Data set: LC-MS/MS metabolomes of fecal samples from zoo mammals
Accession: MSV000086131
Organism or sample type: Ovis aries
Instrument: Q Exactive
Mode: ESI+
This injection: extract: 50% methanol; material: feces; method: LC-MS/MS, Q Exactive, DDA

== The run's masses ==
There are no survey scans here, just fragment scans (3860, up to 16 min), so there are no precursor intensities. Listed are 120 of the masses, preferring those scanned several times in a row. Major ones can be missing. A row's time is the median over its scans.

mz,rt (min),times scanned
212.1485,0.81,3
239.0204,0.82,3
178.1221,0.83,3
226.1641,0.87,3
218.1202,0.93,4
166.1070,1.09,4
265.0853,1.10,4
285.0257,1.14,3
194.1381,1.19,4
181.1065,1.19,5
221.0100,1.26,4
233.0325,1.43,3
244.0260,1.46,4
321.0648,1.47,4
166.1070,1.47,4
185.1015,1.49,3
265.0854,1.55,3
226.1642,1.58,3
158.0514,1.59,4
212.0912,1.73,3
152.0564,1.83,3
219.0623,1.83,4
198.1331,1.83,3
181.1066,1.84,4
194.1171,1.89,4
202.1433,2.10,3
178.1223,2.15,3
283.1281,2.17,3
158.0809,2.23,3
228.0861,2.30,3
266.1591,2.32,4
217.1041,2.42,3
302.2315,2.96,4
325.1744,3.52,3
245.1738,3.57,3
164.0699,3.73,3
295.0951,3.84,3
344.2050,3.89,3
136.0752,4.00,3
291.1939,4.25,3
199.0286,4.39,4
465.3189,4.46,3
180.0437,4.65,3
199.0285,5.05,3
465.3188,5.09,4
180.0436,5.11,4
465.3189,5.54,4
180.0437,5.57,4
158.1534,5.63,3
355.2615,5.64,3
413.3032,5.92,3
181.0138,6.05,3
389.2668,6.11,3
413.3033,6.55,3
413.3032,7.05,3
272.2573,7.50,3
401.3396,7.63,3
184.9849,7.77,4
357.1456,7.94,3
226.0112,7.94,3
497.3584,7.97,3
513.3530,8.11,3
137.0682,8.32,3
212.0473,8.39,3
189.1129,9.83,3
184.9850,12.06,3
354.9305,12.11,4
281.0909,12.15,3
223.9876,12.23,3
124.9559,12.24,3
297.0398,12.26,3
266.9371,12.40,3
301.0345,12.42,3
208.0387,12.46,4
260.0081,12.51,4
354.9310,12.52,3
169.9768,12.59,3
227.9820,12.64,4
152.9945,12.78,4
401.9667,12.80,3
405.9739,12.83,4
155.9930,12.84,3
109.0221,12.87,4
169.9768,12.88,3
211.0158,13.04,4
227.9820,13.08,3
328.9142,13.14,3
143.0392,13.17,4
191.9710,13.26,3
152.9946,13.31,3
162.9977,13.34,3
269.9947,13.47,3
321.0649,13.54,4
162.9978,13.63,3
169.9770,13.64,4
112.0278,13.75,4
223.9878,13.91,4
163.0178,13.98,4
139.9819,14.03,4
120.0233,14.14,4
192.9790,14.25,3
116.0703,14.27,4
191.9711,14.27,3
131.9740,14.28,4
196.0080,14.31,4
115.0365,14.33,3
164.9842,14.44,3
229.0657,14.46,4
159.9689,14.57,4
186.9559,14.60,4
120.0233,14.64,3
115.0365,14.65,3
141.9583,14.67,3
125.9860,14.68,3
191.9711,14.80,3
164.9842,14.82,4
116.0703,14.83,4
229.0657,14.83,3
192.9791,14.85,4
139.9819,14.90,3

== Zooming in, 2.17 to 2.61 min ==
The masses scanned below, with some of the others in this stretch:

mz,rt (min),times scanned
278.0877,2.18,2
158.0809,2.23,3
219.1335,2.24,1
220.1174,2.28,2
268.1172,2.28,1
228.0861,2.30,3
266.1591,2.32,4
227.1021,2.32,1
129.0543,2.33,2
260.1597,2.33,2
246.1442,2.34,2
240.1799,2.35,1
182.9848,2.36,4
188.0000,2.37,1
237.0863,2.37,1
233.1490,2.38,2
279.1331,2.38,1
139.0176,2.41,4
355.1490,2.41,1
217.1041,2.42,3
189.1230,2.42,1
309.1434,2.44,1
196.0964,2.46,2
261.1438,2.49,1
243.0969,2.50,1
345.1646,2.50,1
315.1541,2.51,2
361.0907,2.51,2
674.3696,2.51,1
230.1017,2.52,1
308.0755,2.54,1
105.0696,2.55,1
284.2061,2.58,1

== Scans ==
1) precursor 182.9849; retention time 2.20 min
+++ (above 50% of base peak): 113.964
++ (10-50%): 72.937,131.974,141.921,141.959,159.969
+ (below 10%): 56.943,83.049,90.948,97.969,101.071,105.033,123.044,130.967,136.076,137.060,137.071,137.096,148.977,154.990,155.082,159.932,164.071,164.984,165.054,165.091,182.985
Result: Likely inorganic or metal-containing ion. (p = 0.80)

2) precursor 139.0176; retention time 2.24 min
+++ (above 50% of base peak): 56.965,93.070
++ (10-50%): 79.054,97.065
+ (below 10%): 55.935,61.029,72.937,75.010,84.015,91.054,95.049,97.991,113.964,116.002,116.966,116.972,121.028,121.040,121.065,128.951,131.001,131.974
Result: Likely calcium adduct ion: CaC4H7N2O+. A better scan would help confirm this. (p = 0.90)

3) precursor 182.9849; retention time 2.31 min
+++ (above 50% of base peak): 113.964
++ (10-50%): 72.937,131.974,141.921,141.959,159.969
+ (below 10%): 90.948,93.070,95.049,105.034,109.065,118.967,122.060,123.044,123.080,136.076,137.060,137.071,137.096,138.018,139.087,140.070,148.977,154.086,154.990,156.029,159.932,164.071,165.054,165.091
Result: Likely inorganic or metal-containing ion. (p = 0.80)

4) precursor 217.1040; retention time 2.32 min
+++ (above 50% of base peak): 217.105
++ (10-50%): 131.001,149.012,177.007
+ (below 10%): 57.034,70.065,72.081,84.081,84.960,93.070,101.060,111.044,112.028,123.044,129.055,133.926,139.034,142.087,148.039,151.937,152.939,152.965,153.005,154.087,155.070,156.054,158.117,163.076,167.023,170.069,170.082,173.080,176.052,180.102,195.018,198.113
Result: Ion formula probably C8H18NaO5+. Another ion of the same compound would help confirm this.

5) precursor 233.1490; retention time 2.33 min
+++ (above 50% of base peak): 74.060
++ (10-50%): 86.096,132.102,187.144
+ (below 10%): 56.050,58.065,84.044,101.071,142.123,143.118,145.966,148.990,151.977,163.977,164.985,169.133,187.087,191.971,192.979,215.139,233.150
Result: C10H21N2O4+; most likely C10H20N2O4 as [M+H]+. No structure assigned. (p = 0.98). Likely class: Carboxylic acids and derivatives.
Peaks: 56.050 C3H6N+ | 74.060 C3H8NO+ | 86.096 C5H12N+ | 101.071 C4H9N2O+ | 132.102 C6H14NO2+ | 187.144 C9H19N2O2+ | 215.139 C10H19N2O3+ | 233.150 precursor

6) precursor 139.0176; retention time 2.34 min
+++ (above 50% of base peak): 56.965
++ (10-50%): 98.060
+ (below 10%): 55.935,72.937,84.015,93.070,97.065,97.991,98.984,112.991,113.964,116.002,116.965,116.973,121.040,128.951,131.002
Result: Likely calcium adduct ion: CaC4H7N2O+. (p = 0.92)

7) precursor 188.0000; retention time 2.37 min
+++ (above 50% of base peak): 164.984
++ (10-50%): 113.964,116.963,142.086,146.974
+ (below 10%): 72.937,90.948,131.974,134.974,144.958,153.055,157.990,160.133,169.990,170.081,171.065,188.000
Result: Likely inorganic or metal-containing ion. (p = 0.80)

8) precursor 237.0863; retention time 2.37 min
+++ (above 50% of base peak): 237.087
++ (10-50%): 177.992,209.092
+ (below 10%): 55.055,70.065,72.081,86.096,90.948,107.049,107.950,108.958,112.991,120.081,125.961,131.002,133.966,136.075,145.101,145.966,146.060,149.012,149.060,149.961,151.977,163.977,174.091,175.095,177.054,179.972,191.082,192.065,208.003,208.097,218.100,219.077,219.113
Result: Ion formula probably C11H13N2O4+. This spectrum alone may not be enough to confirm it.

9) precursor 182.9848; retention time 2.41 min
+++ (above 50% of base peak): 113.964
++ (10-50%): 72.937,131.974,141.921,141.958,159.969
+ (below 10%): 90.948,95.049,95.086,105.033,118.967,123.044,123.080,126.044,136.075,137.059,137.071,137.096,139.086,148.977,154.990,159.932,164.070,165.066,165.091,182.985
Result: Likely inorganic or metal-containing ion. (p = 0.80)

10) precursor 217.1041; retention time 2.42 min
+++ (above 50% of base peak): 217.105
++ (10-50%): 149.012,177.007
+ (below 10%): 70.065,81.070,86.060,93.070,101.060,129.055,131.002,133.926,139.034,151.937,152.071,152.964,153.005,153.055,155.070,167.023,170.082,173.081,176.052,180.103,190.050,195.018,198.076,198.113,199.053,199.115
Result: The ion is C8H18NaO5+. Another ion of the same compound would help confirm this.

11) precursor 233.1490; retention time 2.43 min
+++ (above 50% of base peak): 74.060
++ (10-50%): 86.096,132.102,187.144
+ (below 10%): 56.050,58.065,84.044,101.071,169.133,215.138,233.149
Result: C10H21N2O4+; most likely C10H20N2O4 as [M+H]+. No structure assigned. (p = 0.99). Likely class: Carboxylic acids and derivatives.
Peaks: 56.050 C3H6N+ | 74.060 C3H8NO+ | 86.096 C5H12N+ | 132.102 C6H14NO2+ | 187.144 C9H19N2O2+ | 233.149 precursor

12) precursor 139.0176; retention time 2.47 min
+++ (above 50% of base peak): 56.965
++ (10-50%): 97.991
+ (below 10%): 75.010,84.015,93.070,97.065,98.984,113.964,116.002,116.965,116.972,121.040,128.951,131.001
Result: Likely calcium adduct ion: CaC4H7N2O+. (p = 0.92)

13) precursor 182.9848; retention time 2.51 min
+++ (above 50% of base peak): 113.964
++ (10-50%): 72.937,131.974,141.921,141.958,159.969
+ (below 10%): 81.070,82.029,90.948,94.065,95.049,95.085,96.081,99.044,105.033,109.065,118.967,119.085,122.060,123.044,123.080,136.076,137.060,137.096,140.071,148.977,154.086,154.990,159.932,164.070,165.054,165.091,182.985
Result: Likely inorganic or metal-containing ion. (p = 0.80)

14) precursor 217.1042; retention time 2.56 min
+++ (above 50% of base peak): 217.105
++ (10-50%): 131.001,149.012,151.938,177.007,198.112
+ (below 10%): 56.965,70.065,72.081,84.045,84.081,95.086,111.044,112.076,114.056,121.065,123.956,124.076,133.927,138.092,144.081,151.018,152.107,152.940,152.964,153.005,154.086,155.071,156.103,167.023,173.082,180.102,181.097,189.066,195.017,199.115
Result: The ion is C8H18NaO5+. Another ion of the same compound would help confirm this.

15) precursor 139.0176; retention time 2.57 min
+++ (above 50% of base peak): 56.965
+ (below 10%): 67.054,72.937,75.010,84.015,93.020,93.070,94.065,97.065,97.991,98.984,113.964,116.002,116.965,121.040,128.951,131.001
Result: Likely calcium adduct ion: CaC4H7N2O+. (p = 0.92)

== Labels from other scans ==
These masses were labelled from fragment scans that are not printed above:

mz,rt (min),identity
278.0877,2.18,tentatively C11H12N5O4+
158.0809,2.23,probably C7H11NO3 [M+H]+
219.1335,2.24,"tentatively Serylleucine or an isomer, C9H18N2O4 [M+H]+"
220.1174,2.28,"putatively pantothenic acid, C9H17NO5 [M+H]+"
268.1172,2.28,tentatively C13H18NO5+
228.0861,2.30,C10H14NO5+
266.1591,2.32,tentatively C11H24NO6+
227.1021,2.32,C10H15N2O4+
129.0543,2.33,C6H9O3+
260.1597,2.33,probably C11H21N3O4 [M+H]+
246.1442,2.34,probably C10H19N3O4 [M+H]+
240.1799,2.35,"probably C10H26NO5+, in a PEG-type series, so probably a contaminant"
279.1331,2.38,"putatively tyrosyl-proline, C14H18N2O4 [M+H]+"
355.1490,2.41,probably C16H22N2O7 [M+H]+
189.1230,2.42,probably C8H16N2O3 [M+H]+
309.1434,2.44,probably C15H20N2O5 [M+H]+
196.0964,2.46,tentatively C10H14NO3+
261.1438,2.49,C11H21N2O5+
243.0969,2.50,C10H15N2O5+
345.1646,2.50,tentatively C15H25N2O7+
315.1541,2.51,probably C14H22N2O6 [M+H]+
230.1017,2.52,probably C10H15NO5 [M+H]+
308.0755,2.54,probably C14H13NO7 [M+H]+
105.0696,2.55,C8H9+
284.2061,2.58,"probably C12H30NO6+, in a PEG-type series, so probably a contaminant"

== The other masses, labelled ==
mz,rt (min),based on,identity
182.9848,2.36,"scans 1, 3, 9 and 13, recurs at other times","probably an inorganic or metal-containing ion (perhaps background, or a peak's tail)"
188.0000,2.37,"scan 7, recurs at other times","probably an inorganic or metal-containing ion (perhaps background, or a peak's tail)"
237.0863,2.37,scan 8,tentatively C11H13N2O4+
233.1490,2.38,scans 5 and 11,probably C10H20N2O4 [M+H]+
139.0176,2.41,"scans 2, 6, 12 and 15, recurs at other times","probably a calcium adduct ion (perhaps background, or a peak's tail)"
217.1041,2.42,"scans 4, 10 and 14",tentatively C8H18NaO5+
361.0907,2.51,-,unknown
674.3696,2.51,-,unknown